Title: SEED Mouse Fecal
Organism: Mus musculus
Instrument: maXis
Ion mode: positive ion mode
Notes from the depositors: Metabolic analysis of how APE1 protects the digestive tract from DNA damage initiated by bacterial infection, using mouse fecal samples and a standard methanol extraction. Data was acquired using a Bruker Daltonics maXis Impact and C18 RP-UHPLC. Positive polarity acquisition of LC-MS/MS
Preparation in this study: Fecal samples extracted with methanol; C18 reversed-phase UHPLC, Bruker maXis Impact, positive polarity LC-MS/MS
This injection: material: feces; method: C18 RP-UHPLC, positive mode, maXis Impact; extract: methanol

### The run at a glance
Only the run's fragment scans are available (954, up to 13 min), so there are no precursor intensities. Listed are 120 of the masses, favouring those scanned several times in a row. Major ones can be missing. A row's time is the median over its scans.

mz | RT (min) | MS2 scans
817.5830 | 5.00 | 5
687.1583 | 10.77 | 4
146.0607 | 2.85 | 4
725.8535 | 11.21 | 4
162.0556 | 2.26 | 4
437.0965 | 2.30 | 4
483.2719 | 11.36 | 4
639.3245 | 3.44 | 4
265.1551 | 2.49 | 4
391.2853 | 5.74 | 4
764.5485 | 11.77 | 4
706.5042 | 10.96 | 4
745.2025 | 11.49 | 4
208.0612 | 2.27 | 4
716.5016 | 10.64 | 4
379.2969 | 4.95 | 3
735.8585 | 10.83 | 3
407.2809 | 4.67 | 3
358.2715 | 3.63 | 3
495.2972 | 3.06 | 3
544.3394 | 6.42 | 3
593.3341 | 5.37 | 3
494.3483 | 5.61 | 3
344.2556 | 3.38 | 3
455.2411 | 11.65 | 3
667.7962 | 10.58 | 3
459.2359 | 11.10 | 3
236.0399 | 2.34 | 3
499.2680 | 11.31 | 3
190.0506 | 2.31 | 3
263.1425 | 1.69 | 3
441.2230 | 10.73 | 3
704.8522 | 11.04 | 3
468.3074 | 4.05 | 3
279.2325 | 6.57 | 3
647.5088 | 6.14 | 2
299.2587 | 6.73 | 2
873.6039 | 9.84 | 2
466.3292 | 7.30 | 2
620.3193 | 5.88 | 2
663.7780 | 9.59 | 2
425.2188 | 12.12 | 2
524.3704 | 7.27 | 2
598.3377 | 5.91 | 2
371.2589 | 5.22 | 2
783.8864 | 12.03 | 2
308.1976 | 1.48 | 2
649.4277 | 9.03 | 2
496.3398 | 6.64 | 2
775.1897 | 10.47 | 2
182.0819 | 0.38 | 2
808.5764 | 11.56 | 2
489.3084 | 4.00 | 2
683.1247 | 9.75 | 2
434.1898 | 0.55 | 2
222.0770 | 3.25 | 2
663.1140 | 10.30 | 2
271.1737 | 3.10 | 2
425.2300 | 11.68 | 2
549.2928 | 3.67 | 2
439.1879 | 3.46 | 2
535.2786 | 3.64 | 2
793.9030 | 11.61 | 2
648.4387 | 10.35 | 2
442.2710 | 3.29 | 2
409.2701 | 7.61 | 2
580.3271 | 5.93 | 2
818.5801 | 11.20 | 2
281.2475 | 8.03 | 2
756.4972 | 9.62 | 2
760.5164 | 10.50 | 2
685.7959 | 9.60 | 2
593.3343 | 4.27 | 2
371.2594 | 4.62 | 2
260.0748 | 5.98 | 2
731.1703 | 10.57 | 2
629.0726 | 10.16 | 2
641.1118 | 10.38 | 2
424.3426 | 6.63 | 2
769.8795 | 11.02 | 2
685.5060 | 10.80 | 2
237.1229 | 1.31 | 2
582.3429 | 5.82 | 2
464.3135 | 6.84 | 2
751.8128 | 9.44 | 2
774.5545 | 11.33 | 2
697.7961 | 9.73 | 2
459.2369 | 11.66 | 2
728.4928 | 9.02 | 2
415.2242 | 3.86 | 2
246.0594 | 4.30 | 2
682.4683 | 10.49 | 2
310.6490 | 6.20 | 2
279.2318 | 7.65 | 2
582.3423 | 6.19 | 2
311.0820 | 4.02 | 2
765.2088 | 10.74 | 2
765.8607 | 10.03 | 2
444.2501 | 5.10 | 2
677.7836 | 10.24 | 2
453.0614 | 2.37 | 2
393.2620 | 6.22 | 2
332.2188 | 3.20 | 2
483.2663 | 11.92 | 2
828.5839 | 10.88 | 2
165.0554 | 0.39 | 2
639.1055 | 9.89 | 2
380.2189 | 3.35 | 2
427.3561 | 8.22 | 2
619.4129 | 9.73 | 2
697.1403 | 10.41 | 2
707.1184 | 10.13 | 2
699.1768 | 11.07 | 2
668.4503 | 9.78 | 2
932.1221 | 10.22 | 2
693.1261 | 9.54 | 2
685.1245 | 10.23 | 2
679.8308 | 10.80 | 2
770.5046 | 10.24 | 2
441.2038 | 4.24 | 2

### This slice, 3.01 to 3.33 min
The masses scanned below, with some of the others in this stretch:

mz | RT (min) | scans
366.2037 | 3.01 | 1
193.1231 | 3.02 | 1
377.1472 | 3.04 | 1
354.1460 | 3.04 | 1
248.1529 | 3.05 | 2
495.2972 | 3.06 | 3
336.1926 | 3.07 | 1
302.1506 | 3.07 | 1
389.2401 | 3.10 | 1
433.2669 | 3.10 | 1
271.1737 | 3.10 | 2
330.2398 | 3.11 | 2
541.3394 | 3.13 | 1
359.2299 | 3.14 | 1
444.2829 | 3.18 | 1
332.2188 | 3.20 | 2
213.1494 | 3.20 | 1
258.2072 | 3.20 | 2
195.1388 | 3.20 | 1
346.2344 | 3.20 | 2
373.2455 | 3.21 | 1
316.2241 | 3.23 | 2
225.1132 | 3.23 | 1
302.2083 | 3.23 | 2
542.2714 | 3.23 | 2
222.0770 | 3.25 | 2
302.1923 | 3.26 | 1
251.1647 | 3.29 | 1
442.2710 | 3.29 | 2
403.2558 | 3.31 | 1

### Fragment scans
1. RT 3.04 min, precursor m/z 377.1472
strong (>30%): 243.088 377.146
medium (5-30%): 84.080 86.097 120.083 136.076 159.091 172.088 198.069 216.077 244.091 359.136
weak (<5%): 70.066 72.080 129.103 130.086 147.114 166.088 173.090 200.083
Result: [M+H]+ of C17H20N4O6, probably Riboflavin, Cc1cc2nc3c(=O)[nH]c(=O)nc-3n(CC(O)C(O)C(O)CO)c2cc1C. Confidence 0.90.
Peak formulas, by exact mass:
  377.146 C17H21N4O6+ (precursor)
  359.136 C17H19N4O5+ (loss of H2O)
  216.077 C11H10N3O2+
  200.083 C11H10N3O+
  172.088 C10H10N3+
  136.076 C8H10NO+
  130.086 C6H12NO2+
  129.103 C6H13N2O+
  86.097 C5H12N+
  84.080 C5H10N+
  70.066 C4H8N+
Structure candidates for C17H20N4O6 [M+H]+, most likely first:
  Riboflavin, Cc1cc2nc3c(=O)[nH]c(=O)nc-3n(CC(O)C(O)C(O)CO)c2cc1C, p=0.90
  none of these, p=0.10

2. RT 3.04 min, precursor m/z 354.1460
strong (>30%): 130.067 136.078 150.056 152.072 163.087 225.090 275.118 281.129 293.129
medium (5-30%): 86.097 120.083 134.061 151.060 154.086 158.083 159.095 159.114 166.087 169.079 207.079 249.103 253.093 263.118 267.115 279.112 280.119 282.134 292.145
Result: Likely formula C19H19N3O4 ([M+H]+, ion C19H20N3O4+). Confidence 0.85.
Peak formulas, by exact mass:
  293.129 C18H17N2O2+ (loss of CH3NO2)
  292.145 C18H18N3O+ (loss of CH2O3)
  281.129 C17H17N2O2+ (loss of C2H3NO2)
  275.118 C18H15N2O+ (loss of CH5NO3)
  267.115 C16H15N2O2+ (loss of C3H5NO2)
  263.118 C17H15N2O+ (loss of C2H5NO3)
  249.103 C16H13N2O+
  225.090 C10H13N2O4+
  207.079 C10H11N2O3+
  166.087 C9H12NO2+
  163.087 C9H11N2O+
  158.083 C7H12NO3+
  154.086 C8H12NO2+
  152.072 C8H10NO2+
  150.056 C8H8NO2+
  136.078 C8H10NO+
  134.061 C8H8NO+
  130.067 C9H8N+
  120.083 C8H10N+
  86.097 C5H12N+
Structure candidates for C19H19N3O4 [M+H]+, most likely first:
  Cc1ncc(CO)c(C2NC(C(=O)O)Cc3c2[nH]c2ccccc32)c1O, p=0.46
  Cc1ncc(CO)c(C=NC(Cc2c[nH]c3ccccc23)C(=O)O)c1O, p=0.09
  O=C(O)C1=CC(=CC=NC(Cc2c[nH]c3ccccc23)C(=O)O)CCN1, p=0.03
  none of these, p=0.42

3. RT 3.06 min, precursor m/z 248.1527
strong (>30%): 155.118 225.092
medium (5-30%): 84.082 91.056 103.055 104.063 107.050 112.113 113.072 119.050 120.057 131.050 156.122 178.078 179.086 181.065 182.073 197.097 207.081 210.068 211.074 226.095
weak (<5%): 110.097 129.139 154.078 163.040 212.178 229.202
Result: Fragments with one fitting formula: 113.072 C5H9N2O+, 112.113 C7H14N+, 84.082 C5H10N+.

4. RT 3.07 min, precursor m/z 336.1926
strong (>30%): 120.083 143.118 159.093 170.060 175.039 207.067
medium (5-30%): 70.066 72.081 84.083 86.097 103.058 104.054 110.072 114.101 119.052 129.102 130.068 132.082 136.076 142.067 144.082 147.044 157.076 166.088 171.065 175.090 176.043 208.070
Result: Best ion formula, uncertain: C17H26N3O4+. Confidence 0.54.
Peak formulas, by exact mass:
  207.067 C11H11O4+
  170.060 C11H8NO+
  166.088 C9H12NO2+
  159.093 C10H11N2+
  157.076 C10H9N2+
  147.044 C9H7O2+
  144.082 C10H10N+
  143.118 C7H15N2O+
  142.067 C10H8N+
  136.076 C8H10NO+
  132.082 C9H10N+
  129.102 C6H13N2O+
  120.083 C8H10N+
  110.072 C5H8N3+
  86.097 C5H12N+
  72.081 C4H10N+
  70.066 C4H8N+

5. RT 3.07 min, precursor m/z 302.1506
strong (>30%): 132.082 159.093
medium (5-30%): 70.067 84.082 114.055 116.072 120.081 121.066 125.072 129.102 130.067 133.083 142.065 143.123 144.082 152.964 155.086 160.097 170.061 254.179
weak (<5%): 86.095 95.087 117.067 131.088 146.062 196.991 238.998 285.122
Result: Likely trp-pro, NC(Cc1c[nH]c2ccccc12)C(=O)N1CCCC1C(=O)O or a close isomer (C16H19N3O3, [M+H]+). Confidence 0.80.
Peak formulas, by exact mass:
  170.061 C11H8NO+
  159.093 C10H11N2+
  155.086 C12H11+
  144.082 C10H10N+
  132.082 C9H10N+
  130.067 C9H8N+
  129.102 C6H13N2O+
  125.072 C6H9N2O+
  121.066 C8H9O+
  120.081 C8H10N+
  116.072 C5H10NO2+
  114.055 C5H8NO2+
  95.087 C7H11+
  84.082 C5H10N+

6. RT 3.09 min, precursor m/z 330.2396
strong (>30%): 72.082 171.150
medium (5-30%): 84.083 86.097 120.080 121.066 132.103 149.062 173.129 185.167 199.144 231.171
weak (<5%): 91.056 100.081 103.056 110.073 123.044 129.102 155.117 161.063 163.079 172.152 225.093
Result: Likely formula C16H31N3O4 ([M+H]+, ion C16H32N3O4+). Confidence 0.93.
Peak formulas, by exact mass:
  231.171 C11H23N2O3+ (loss of C5H9NO)
  199.144 C10H19N2O2+
  185.167 C10H21N2O+
  173.129 C8H17N2O2+
  171.150 C9H19N2O+
  149.062 C9H9O2+
  132.103 C6H14NO2+
  121.066 C8H9O+
  120.080 C8H10N+
  103.056 C8H7+
  86.097 C5H12N+
  72.082 C4H10N+
Structure candidates for C16H31N3O4 [M+H]+, most likely first:
  Val-Val-Leu, CC(C)CC(NC(=O)C(NC(=O)C(N)C(C)C)C(C)C)C(=O)O, p=0.29
  Val-Val-Ile, CCC(C)C(NC(=O)C(NC(=O)C(N)C(C)C)C(C)C)C(=O)O, p=0.18
  none of these, p=0.53

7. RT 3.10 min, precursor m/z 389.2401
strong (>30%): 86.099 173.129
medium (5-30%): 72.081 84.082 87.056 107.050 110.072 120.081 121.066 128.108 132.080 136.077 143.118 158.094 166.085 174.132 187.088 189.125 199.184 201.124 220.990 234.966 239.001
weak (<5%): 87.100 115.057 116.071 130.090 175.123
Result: Best ion formula, uncertain: C17H33N4O6+. Confidence 0.69.
Peak formulas, by exact mass:
  201.124 C9H17N2O3+
  189.125 C8H17N2O3+
  187.088 C11H11N2O+
  175.123 C11H15N2+
  173.129 C8H17N2O2+
  158.094 C6H12N3O2+
  143.118 C7H15N2O+
  136.077 C8H10NO+
  132.080 C9H10N+
  128.108 C7H14NO+
  121.066 C8H9O+
  120.081 C8H10N+
  116.071 C5H10NO2+
  110.072 C5H8N3+
  107.050 C7H7O+
  87.056 C3H7N2O+
  84.082 C5H10N+
  72.081 C4H10N+

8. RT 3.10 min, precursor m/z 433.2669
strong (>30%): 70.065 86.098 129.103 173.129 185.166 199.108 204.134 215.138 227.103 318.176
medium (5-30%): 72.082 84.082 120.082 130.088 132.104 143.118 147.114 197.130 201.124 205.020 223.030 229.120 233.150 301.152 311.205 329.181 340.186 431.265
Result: Fragments with one fitting formula: 132.104 C6H14NO2+, 120.082 C8H10N+, 86.098 C5H12N+, 84.082 C5H10N+, 72.082 C4H10N+, 70.065 C4H8N+.

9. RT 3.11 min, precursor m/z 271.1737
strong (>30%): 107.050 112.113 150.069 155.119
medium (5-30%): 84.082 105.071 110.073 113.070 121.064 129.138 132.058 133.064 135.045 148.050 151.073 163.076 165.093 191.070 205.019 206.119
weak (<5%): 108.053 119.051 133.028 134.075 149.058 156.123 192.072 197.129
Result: Fragments with one fitting formula: 129.138 C7H17N2+, 112.113 C7H14N+, 84.082 C5H10N+.

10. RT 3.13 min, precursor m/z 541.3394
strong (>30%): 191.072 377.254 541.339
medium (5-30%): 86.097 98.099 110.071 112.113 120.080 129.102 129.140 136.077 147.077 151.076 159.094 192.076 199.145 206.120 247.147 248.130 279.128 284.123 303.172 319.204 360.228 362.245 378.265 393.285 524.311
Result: Best ion formula, uncertain: C30H45N4O5+. Confidence 0.75.
Peak formulas, by exact mass:
  541.339 C30H45N4O5+ (precursor)
  524.311 C30H42N3O5+ (loss of NH3)
  393.285 C21H37N4O3+
  378.265 C22H36NO4+
  377.254 C20H33N4O3+
  362.245 C20H32N3O3+
  360.228 C20H30N3O3+
  319.204 C18H27N2O3+
  303.172 C17H23N2O3+
  248.130 C14H18NO3+
  247.147 C14H19N2O2+
  206.120 C12H16NO2+
  199.145 C10H19N2O2+
  191.072 C11H11O3+
  159.094 C10H11N2+
  151.076 C9H11O2+
  147.077 C5H11N2O3+
  136.077 C8H10NO+
  129.140 C7H17N2+
  129.102 C6H13N2O+
  112.113 C7H14N+
  110.071 C5H8N3+
  86.097 C5H12N+

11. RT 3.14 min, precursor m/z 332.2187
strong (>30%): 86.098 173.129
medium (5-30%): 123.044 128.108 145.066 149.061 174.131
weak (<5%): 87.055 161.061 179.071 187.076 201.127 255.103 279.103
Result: Likely formula C15H29N3O5 ([M+H]+, ion C15H30N3O5+). Confidence 0.95.
Peak formulas, by exact mass:
  173.129 C8H17N2O2+
  161.061 C10H9O2+
  149.061 C9H9O2+
  145.066 C10H9O+
  128.108 C7H14NO+
  123.044 C7H7O2+
  86.098 C5H12N+
Structure candidates for C15H29N3O5 [M+H]+, most likely first:
  Ser-Ile-Ile, CCC(C)C(NC(=O)C(NC(=O)C(N)CO)C(C)CC)C(=O)O, p=0.16
  Ser-Ile-Leu, CCC(C)C(NC(=O)C(N)CO)C(=O)NC(CC(C)C)C(=O)O, p=0.10
  Ser-Leu-Leu, CC(C)CC(NC(=O)C(CC(C)C)NC(=O)C(N)CO)C(=O)O, p=0.04
  Ser-Leu-Ile, CCC(C)C(NC(=O)C(CC(C)C)NC(=O)C(N)CO)C(=O)O, p=0.04
  none of these, p=0.66

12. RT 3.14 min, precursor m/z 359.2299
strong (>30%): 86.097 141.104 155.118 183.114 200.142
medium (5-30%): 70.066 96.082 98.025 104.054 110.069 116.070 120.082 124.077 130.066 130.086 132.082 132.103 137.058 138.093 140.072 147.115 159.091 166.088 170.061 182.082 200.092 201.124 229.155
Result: Tentatively Asn-Ile-Leu, CCC(C)C(NC(=O)C(N)CC(N)=O)C(=O)NC(CC(C)C)C(=O)O or a related isomer (C16H30N4O5, [M+H]+). Confidence 0.52.
Peak formulas, by exact mass:
  229.155 C11H21N2O3+
  201.124 C9H17N2O3+
  200.092 C9H14NO4+
  183.114 C9H15N2O2+
  182.082 C9H12NO3+
  170.061 C11H8NO+
  166.088 C9H12NO2+
  159.091 C10H11N2+
  155.118 C8H15N2O+
  147.115 C6H15N2O2+
  141.104 C7H13N2O+
  140.072 C7H10NO2+
  138.093 C8H12NO+
  132.103 C6H14NO2+
  132.082 C9H10N+
  130.066 C9H8N+
  124.077 C7H10NO+
  120.082 C8H10N+
  116.070 C5H10NO2+
  98.025 C4H4NO2+
  96.082 C6H10N+
  86.097 C5H12N+
  70.066 C4H8N+

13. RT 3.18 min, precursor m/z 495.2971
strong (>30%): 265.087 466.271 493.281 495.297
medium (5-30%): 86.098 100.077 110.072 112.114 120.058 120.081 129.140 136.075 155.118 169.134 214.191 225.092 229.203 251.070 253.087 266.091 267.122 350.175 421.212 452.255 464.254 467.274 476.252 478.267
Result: Likely formula C28H38N4O4 ([M+H]+, ion C28H39N4O4+). This scan alone may not settle the call. Confidence 0.80.
Peak formulas, by exact mass:
  495.297 C28H39N4O4+ (precursor)
  466.271 C27H36N3O4+ (loss of CH3N)
  464.254 C27H34N3O4+ (loss of CH5N)
  452.255 C26H34N3O4+ (loss of C2H5N)
  421.212 C25H29N2O4+ (loss of C3H10N2)
  350.175 C22H24NO3+
  265.087 C17H13O3+
  253.087 C16H13O3+
  229.203 C11H25N4O+
  225.092 C15H13O2+
  214.191 C11H24N3O+
  169.134 C9H17N2O+
  155.118 C8H15N2O+
  129.140 C7H17N2+
  120.081 C8H10N+
  112.114 C7H14N+
  110.072 C5H8N3+
  100.077 C5H10NO+
  86.098 C5H12N+
Structure candidates for C28H38N4O4 [M+H]+, most likely first:
  O=C1CC2NCCCNCCCCN(CCCN1)C(=O)CCc1ccc(O)c(c1)Oc1ccc2cc1 (in silico), p=0.10
  none of these, p=0.90

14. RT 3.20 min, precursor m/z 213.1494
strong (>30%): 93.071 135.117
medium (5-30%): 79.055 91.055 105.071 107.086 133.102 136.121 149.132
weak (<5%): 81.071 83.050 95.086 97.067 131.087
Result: Ion formula C12H21O3+; adduct and structure open. This scan alone may not settle the call. Confidence 0.98.
Peak formulas, by exact mass:
  149.132 C11H17+ (loss of CH2O2 + H2O)
  135.117 C10H15+ (loss of C2H6O3)
  133.102 C10H13+
  107.086 C8H11+
  105.071 C8H9+
  95.086 C7H11+
  93.071 C7H9+
  91.055 C7H7+
  83.050 C5H7O+
  79.055 C6H7+
Structure candidates for C12H20O3 [M+H]+, most likely first:
  Dihydrojasmonic Acid, CCCCCC1C(=O)CCC1CC(=O)O, p=0.17
  none of these, p=0.83

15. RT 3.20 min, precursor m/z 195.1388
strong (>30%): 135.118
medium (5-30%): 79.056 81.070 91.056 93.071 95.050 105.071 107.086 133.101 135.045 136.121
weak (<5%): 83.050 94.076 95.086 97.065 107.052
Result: Ion formula C12H19O2+; adduct and structure open. This scan alone may not settle the call. Confidence 0.95.
Peak formulas, by exact mass:
  135.118 C10H15+ (loss of C2H4O2)
  133.101 C10H13+ (loss of C2H6O2)
  107.086 C8H11+ (loss of C4H8O2)
  105.071 C8H9+ (loss of C4H10O2)
  97.065 C6H9O+ (loss of C6H10O)
  95.050 C6H7O+
  93.071 C7H9+
  91.056 C7H7+
  83.050 C5H7O+
  81.070 C6H9+
  79.056 C6H7+

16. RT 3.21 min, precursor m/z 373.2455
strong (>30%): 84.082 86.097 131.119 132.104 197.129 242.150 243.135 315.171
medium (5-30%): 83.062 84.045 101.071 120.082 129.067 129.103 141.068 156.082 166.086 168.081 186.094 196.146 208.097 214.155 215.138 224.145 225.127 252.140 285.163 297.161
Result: Likely formula C17H32N4O5 ([M+H]+, ion C17H33N4O5+). Confidence 0.86.
Peak formulas, by exact mass:
  243.135 C11H19N2O4+
  242.150 C11H20N3O3+
  224.145 C16H18N+
  214.155 C10H20N3O2+
  197.129 C10H17N2O2+
  196.146 C10H18N3O+
  168.081 C12H10N+
  156.082 C11H10N+
  132.104 C6H14NO2+
  131.119 C6H15N2O+
  129.103 C6H13N2O+
  129.067 C5H9N2O2+
  120.082 C8H10N+
  101.071 C4H9N2O+
  86.097 C5H12N+
  84.082 C5H10N+
  84.045 C4H6NO+
  83.062 C4H7N2+

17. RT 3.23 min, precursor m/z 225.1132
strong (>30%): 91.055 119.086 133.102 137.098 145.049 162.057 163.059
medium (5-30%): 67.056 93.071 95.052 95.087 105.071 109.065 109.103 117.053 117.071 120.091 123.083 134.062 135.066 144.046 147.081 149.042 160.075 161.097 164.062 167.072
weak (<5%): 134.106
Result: Ion formula C12H17O4+; adduct and structure open. Confidence 1.00.
Peak formulas, by exact mass:
  167.072 C9H11O3+ (loss of C3H6O)
  161.097 C11H13O+ (loss of CH2O2 + H2O)
  147.081 C10H11O+ (loss of C2H6O3)
  145.049 C6H9O4+ (loss of C6H8)
  137.098 C9H13O+ (loss of C3H4O3)
  135.066 C5H11O4+ (loss of C7H6)
  133.102 C10H13+ (loss of C2H4O4)
  119.086 C9H11+
  117.071 C9H9+
  109.065 C7H9O+
  105.071 C8H9+
  95.087 C7H11+
  93.071 C7H9+
  91.055 C7H7+

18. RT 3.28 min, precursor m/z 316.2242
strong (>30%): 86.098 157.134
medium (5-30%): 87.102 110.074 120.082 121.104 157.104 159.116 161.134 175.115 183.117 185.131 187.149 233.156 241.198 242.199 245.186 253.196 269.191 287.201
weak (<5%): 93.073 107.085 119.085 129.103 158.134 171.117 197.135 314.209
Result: Likely formula C15H29N3O4 ([M+H]+, ion C15H30N3O4+). This scan alone may not settle the call. Confidence 0.92.
Peak formulas, by exact mass:
  245.186 C12H25N2O3+ (loss of C3H5NO)
  187.149 C14H19+
  185.131 C9H17N2O2+
  183.117 C14H15+
  171.117 C13H15+
  161.134 C12H17+
  157.134 C8H17N2O+
  129.103 C6H13N2O+
  120.082 C8H10N+
  119.085 C9H11+
  107.085 C8H11+
  86.098 C5H12N+

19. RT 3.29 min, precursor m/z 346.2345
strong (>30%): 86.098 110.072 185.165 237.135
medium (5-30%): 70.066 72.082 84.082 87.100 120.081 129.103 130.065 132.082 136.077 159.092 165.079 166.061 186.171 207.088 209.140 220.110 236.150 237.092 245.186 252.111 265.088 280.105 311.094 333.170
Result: Best ion formula, uncertain: C16H32N3O5+. This scan alone may not settle the call. Confidence 0.78.
Peak formulas, by exact mass:
  245.186 C12H25N2O3+
  236.150 C10H22NO5+
  209.140 C9H21O5+
  185.165 C10H21N2O+
  166.061 C7H8N3O2+
  159.092 C10H11N2+
  136.077 C8H10NO+
  132.082 C9H10N+
  130.065 C9H8N+
  129.103 C6H13N2O+
  120.081 C8H10N+
  110.072 C5H8N3+
  86.098 C5H12N+
  84.082 C5H10N+
  72.082 C4H10N+
  70.066 C4H8N+

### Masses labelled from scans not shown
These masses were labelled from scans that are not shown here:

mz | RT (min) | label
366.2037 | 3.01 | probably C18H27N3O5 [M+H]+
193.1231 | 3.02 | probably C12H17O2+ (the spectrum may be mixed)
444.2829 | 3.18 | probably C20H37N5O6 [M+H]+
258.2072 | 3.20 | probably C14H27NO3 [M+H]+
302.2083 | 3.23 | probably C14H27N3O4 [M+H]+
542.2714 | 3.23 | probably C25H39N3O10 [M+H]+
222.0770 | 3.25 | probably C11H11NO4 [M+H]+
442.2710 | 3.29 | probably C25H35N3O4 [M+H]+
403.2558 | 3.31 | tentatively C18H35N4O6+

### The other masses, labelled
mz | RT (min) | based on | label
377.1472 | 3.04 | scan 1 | likely Riboflavin, C17H20N4O6 [M+H]+
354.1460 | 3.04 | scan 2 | probably C19H19N3O4 [M+H]+
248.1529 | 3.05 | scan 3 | unlabelled
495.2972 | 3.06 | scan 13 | probably C28H38N4O4 [M+H]+
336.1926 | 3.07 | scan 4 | tentatively C17H26N3O4+
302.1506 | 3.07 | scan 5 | likely trp-pro or an isomer, C16H19N3O3 [M+H]+
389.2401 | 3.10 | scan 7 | tentatively C17H33N4O6+
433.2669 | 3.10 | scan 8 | unlabelled
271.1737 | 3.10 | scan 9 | unlabelled
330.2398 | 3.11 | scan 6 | probably C16H31N3O4 [M+H]+
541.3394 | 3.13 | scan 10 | tentatively C30H45N4O5+
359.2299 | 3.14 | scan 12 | tentatively Asn-Ile-Leu or an isomer, C16H30N4O5 [M+H]+
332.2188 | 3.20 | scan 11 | probably C15H29N3O5 [M+H]+
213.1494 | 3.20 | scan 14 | probably C12H21O3+
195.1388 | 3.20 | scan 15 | probably C12H19O2+
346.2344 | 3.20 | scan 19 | tentatively C16H32N3O5+
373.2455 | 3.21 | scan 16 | probably C17H32N4O5 [M+H]+
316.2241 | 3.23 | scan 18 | probably C15H29N3O4 [M+H]+
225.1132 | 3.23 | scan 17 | C12H17O4+
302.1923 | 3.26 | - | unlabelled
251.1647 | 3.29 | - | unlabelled